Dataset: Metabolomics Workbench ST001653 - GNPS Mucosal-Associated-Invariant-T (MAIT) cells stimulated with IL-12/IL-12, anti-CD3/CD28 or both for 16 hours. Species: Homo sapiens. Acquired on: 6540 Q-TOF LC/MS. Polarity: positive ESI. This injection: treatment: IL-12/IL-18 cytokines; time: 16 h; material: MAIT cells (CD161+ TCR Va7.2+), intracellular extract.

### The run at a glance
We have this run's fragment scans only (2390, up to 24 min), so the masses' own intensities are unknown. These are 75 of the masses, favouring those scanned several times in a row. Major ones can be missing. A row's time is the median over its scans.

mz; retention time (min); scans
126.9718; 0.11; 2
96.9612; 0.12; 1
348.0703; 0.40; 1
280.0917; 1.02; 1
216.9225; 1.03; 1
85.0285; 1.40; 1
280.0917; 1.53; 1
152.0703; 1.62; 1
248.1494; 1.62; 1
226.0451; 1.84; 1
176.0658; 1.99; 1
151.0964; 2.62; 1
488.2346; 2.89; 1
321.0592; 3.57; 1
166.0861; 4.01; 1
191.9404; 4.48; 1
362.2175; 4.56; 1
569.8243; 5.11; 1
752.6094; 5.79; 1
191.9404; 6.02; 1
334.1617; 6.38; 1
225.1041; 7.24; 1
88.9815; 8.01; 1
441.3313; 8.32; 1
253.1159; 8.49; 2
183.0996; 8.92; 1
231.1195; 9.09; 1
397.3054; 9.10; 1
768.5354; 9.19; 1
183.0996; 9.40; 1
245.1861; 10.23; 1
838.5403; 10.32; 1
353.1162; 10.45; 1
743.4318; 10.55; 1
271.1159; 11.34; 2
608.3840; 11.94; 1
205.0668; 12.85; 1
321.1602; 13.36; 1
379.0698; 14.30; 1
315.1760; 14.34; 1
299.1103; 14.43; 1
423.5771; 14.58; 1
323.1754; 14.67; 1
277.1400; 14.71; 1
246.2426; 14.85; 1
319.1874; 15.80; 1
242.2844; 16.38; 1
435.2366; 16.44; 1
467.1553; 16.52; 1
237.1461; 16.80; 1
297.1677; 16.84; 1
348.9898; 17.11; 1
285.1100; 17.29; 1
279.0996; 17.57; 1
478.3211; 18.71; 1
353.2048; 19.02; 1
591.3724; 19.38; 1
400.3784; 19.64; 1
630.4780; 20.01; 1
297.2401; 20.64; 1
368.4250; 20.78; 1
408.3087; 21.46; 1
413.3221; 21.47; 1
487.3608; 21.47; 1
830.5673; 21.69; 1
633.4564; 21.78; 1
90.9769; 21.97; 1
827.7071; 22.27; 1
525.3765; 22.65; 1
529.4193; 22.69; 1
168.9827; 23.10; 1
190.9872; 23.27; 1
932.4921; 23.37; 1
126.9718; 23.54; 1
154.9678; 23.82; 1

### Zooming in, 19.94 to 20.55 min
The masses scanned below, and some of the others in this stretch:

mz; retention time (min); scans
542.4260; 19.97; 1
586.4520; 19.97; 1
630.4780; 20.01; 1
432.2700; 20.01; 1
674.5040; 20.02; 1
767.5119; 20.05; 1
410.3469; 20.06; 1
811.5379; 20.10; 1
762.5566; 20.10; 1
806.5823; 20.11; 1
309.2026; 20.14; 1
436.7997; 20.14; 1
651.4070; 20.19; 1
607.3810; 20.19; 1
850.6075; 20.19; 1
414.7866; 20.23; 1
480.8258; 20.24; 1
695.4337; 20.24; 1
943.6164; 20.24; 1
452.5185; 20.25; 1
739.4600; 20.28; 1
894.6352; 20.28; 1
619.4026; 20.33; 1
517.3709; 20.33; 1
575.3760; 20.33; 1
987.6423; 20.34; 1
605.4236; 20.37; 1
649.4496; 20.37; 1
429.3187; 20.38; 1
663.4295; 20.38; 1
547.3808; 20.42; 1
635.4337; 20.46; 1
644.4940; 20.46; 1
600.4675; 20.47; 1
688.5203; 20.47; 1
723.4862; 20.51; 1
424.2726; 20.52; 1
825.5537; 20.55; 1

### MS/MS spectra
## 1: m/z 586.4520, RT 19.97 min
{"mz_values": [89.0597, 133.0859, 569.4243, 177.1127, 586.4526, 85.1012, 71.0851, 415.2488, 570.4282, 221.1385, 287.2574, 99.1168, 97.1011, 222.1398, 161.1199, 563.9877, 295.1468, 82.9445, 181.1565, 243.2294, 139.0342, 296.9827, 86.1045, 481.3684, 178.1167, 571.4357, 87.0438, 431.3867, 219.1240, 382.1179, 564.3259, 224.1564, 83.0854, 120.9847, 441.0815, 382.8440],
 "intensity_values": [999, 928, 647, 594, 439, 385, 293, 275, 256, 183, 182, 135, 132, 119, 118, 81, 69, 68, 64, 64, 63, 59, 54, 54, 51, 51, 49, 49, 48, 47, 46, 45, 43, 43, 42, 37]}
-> C29H64NO10+; most likely C29H60O10 as [M+NH4]+. No structure assigned. Confidence 0.91.
Chance of each structure for C29H60O10 [M+NH4]+: CCCCCCCCCCCOCCOCCOCCOCCOCCOCCOCCOCCOCCO, p=0.49; something else, p=0.51
Assigned peaks: 71.0851 C5H11+; 83.0854 C6H11+; 85.1012 C6H13+; 87.0438 C4H7O2+; 89.0597 C4H9O2+; 97.1011 C7H13+; 99.1168 C7H15+; 133.0859 C6H13O3+; 161.1199 C11H15N+•; 177.1127 C8H17O4+; 221.1385 C10H21O5+; 222.1398 C17H18+•; 287.2574 C17H35O3+; 569.4243 C29H61O10+; 586.4526 precursor

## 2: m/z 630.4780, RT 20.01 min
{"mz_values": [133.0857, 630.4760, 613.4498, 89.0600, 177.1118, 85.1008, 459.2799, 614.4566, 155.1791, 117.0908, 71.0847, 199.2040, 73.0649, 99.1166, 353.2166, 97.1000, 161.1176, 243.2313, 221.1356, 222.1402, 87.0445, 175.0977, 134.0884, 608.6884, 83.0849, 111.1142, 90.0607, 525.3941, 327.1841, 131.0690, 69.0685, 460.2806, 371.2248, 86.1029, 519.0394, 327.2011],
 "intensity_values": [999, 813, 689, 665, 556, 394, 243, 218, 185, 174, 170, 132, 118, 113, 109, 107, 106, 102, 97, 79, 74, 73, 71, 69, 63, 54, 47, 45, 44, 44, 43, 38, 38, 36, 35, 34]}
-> C31H68NO11+; most likely C31H64O11 as [M+NH4]+. No structure assigned. Confidence 0.93.
Chance of each structure for C31H64O11 [M+NH4]+: CCCCCCCCCCCOCCOCCOCCOCCOCCOCCOCCOCCOCCOCCO, p=0.48; something else, p=0.52
Assigned peaks: 71.0847 C5H11+; 73.0649 C4H9O+; 83.0849 C6H11+; 85.1008 C6H13+; 87.0445 C4H7O2+; 89.0600 C4H9O2+; 99.1166 C7H15+; 117.0908 C6H13O2+; 133.0857 C6H13O3+; 155.1791 C11H23+; 161.1176 C8H17O3+; 177.1118 C8H17O4+; 243.2313 C15H31O2+; 459.2799 C20H43O11+; 613.4498 C31H65O11+; 630.4760 precursor

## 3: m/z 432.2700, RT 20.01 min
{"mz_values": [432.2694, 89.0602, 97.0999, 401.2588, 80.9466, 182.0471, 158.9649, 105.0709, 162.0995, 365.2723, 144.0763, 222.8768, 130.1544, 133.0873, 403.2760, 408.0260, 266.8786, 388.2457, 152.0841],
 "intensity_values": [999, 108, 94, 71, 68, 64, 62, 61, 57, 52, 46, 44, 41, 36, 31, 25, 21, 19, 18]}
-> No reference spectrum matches. No formula scored well. Fragments with one fitting formula: 144.0763 C5H10N3O2+, 89.0602 C4H9O2+.

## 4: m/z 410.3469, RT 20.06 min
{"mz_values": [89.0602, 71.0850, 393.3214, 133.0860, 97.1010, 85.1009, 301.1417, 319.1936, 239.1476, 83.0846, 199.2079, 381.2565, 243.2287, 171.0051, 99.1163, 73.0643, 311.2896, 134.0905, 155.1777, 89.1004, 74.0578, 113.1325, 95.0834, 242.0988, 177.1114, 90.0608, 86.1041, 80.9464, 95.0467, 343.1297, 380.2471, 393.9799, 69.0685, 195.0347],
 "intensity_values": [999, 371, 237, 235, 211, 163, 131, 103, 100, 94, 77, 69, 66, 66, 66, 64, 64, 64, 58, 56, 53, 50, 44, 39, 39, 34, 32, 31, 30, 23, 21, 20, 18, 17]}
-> C21H48NO6+; most likely C21H44O6 as [M+NH4]+. No structure assigned. Confidence 0.94.
Chance of each structure for C21H44O6 [M+NH4]+: 2-[2-[2-[2-(2-undecoxyethoxy)ethoxy]ethoxy]ethoxy]ethanol, CCCCCCCCCCCOCCOCCOCCOCCOCCO, p=0.44; CCCCCCCC(C)CCOCCOCCOCCOCCOCCO, p=0.07; CCCCCCC(C)CCCOCCOCCOCCOCCOCCO, p=0.05; CCCCCCCCC(C)COCCOCCOCCOCCOCCO, p=0.05; CC(C)CCCCCCCCOCCOCCOCCOCCOCCO, p=0.04; something else, p=0.35
Assigned peaks: 71.0850 C5H11+; 73.0643 C4H9O+; 83.0846 C6H11+; 85.1009 C6H13+; 97.1010 C7H13+; 99.1163 C7H15+; 113.1325 C8H17+; 239.1476 C10H23O6+; 393.3214 C21H45O6+

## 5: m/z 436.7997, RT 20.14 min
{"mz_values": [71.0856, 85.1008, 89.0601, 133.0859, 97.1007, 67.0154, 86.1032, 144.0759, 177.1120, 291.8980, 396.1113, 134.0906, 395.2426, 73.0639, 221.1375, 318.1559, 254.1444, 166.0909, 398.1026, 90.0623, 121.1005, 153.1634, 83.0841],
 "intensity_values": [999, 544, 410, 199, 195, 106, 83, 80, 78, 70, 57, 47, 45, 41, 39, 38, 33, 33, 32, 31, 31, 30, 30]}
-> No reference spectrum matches. No formula scored well. Fragments with one fitting formula: 144.0759 C5H10N3O2+, 133.0859 C6H13O3+, 97.1007 C7H13+, 89.0601 C4H9O2+, 85.1008 C6H13+, 71.0856 C5H11+.

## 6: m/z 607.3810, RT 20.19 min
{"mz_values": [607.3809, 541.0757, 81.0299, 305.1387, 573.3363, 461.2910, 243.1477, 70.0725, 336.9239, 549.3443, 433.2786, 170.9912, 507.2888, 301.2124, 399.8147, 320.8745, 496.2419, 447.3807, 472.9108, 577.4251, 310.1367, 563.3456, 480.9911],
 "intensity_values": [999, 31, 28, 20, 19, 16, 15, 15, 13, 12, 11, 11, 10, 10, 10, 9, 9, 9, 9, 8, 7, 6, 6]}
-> Ion formula probably C29H60KO10+. Another ion of the same compound would help confirm this.

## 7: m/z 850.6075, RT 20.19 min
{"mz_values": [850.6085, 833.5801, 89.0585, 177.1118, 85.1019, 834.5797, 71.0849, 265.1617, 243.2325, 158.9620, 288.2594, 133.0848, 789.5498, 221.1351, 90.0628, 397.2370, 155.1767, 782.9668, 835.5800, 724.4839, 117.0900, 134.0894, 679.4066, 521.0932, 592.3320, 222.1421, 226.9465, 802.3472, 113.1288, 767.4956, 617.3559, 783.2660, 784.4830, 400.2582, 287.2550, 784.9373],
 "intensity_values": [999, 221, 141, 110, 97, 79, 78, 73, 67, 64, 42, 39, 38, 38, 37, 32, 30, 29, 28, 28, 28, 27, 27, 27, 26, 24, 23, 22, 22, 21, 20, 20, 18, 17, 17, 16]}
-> Ion formula probably C41H88NO16+. A better scan would help confirm this. Confidence 0.72.
Assigned peaks: 71.0849 C5H11+; 85.1019 C6H13+; 117.0900 C6H13O2+; 133.0848 C6H13O3+; 177.1118 C8H17O4+; 243.2325 C15H31O2+; 397.2370 C25H33O4+; 679.4066 C30H63O16+; 833.5801 C41H85O16+; 834.5797 C40H84NO16+; 850.6085 precursor

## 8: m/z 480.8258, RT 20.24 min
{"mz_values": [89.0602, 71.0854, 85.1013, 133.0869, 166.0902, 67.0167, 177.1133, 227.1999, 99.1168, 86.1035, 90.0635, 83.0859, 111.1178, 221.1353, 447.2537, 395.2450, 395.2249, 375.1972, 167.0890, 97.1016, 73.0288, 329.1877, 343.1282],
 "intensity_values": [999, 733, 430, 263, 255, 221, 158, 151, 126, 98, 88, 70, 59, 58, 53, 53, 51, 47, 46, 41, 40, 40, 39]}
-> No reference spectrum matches. No formula scored well. Fragments with one fitting formula: 99.1168 C7H15+, 89.0602 C4H9O2+, 85.1013 C6H13+, 83.0859 C6H11+, 71.0854 C5H11+.

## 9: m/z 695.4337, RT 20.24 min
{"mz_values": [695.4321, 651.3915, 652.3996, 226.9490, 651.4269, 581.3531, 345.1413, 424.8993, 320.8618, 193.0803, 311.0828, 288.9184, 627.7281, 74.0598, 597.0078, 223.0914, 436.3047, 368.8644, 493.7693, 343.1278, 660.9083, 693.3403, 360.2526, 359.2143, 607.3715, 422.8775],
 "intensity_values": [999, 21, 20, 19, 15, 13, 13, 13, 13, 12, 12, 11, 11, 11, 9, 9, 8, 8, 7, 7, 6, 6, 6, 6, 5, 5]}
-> Ion formula probably C33H68KO12+. Another ion of the same compound would help confirm this.

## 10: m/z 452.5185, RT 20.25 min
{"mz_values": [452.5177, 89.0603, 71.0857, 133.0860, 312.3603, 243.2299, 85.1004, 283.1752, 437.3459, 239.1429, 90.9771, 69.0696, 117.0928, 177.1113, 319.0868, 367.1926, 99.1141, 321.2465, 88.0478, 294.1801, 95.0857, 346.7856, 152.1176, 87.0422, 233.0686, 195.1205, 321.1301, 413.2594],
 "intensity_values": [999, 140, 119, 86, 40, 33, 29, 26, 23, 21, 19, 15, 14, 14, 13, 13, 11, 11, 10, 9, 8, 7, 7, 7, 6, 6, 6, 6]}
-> Ion formula probably C31H66N+.

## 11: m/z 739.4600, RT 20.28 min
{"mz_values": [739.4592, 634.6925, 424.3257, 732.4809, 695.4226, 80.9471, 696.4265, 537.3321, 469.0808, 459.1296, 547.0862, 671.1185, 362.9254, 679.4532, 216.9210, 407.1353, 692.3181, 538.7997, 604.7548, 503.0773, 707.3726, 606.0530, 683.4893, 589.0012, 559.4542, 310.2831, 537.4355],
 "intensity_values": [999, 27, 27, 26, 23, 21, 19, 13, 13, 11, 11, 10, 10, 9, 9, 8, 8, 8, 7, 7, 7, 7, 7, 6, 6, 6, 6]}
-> Ion formula probably C35H72KO13+. Another ion of the same compound would help confirm this.

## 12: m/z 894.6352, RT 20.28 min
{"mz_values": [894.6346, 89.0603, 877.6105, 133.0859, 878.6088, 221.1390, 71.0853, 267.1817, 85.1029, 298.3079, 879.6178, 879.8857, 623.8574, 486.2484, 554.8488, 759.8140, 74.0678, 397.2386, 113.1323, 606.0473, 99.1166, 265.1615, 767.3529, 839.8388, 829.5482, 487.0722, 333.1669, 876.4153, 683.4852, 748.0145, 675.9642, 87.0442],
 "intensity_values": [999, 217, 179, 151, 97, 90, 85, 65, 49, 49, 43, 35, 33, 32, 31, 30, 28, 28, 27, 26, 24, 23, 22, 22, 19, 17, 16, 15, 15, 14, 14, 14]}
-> Ion formula probably C43H92NO17+. Confidence 0.58.
Assigned peaks: 71.0853 C5H11+; 87.0442 C4H7O2+; 89.0603 C4H9O2+; 99.1166 C7H15+; 113.1323 C8H17+; 133.0859 C6H13O3+; 221.1390 C10H21O5+; 267.1817 C15H25NO3+•; 397.2386 C25H33O4+; 877.6105 C43H89O17+; 878.6088 C42H88NO17+; 894.6346 precursor

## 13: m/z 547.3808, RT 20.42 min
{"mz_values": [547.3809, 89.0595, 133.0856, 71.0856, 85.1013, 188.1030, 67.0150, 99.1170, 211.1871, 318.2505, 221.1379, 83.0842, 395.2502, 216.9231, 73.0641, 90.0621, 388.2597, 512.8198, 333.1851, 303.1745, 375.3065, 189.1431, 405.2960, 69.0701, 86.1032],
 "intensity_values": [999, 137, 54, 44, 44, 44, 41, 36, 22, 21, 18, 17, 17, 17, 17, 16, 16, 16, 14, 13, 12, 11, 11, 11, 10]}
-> C27H56NaO9+; most likely C27H56O9 as [M+Na]+. No structure assigned. Another ion of the same compound would help confirm this. Confidence 0.71.
Assigned peaks: 67.0150 C2H4NaO+; 69.0701 C5H9+; 71.0856 C5H11+; 73.0641 C4H9O+; 85.1013 C6H13+; 89.0595 C4H9O2+; 99.1170 C7H15+; 133.0856 C6H13O3+; 221.1379 C10H21O5+; 547.3809 precursor

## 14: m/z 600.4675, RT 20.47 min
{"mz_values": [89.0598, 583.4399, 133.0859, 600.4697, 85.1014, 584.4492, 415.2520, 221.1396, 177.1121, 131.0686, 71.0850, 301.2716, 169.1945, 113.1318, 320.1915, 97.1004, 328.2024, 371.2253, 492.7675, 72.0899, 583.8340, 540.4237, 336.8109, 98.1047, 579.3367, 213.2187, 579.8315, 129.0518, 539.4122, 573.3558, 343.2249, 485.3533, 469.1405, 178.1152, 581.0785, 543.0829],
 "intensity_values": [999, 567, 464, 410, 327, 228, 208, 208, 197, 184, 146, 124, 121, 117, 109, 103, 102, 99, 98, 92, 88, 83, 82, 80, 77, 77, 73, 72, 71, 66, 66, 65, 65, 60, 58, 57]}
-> Ion formula C30H66NO10+; adduct and structure open. Confidence 1.00.
Assigned peaks: 71.0850 C5H11+; 85.1014 C6H13+; 89.0598 C4H9O2+; 97.1004 C7H13+; 113.1318 C8H17+; 133.0859 C6H13O3+; 169.1945 C12H25+; 177.1121 C8H17O4+; 221.1396 C13H19NO2+•; 371.2253 C16H35O9+; 415.2520 C18H39O10+; 539.4122 C28H59O9+; 583.4399 C30H63O10+; 600.4697 precursor

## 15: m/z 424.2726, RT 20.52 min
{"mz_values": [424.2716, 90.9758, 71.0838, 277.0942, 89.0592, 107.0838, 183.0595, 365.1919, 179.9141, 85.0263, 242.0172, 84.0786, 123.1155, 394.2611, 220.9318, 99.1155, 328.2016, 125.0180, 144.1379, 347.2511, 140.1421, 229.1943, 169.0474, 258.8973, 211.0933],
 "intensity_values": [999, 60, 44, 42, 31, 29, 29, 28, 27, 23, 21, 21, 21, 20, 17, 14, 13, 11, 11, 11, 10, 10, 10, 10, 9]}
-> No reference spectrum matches. No formula scored well. Mass differences fit CH2O to 394.2611. Fragments with one fitting formula: 89.0592 C4H9O2+.

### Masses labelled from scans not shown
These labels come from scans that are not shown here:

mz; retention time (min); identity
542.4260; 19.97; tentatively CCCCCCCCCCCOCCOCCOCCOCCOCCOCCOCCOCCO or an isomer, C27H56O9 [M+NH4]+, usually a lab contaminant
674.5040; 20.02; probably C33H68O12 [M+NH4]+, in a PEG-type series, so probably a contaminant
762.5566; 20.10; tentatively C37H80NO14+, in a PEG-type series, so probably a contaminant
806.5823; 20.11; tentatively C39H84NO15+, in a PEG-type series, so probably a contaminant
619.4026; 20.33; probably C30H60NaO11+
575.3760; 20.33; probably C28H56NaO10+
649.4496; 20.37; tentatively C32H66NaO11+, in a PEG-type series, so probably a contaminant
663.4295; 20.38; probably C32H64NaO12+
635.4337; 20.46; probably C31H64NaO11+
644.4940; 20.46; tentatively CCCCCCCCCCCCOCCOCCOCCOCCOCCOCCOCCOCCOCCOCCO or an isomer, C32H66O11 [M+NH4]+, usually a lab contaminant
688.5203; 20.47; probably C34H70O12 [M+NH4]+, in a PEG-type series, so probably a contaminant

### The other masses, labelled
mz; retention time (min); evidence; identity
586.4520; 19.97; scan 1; probably C29H60O10 [M+NH4]+, in a PEG-type series, so probably a contaminant
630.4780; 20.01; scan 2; probably C31H64O11 [M+NH4]+, in a PEG-type series, so probably a contaminant
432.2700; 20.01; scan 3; unassigned
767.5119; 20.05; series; likely an ethoxylated polymer, in a series 44.026 Da apart in neutral mass
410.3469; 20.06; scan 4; probably C21H44O6 [M+NH4]+, in a PEG-type series, so probably a contaminant
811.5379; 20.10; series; likely an ethoxylated polymer, in a series 44.026 Da apart in neutral mass
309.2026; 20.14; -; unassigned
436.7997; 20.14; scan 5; unassigned
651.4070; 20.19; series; likely an ethoxylated polymer, in a series 44.026 Da apart in neutral mass
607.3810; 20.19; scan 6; tentatively C29H60KO10+, in a PEG-type series, so probably a contaminant
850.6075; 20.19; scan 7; tentatively C41H88NO16+, in a PEG-type series, so probably a contaminant
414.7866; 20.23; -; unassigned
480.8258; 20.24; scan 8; unassigned
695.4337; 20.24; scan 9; tentatively C33H68KO12+, in a PEG-type series, so probably a contaminant
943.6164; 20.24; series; likely an ethoxylated polymer, in a series 44.026 Da apart in neutral mass
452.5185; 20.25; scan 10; tentatively C31H66N+
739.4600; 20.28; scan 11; tentatively C35H72KO13+, in a PEG-type series, so probably a contaminant
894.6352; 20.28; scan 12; tentatively C43H92NO17+, in a PEG-type series, so probably a contaminant
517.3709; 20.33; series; likely an ethoxylated polymer, in a series 44.026 Da apart in neutral mass
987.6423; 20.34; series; likely an ethoxylated polymer, in a series 44.026 Da apart in neutral mass
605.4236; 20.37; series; likely an ethoxylated polymer, in a series 44.026 Da apart in neutral mass
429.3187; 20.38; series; likely an ethoxylated polymer, in a series 44.026 Da apart in neutral mass
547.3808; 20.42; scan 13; probably C27H56O9 [M+Na]+
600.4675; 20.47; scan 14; C30H66NO10+, in a PEG-type series, so probably a contaminant
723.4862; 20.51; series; likely an ethoxylated polymer, in a series 44.026 Da apart in neutral mass
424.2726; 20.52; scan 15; unassigned
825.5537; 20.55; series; likely an ethoxylated polymer, in a series 44.026 Da apart in neutral mass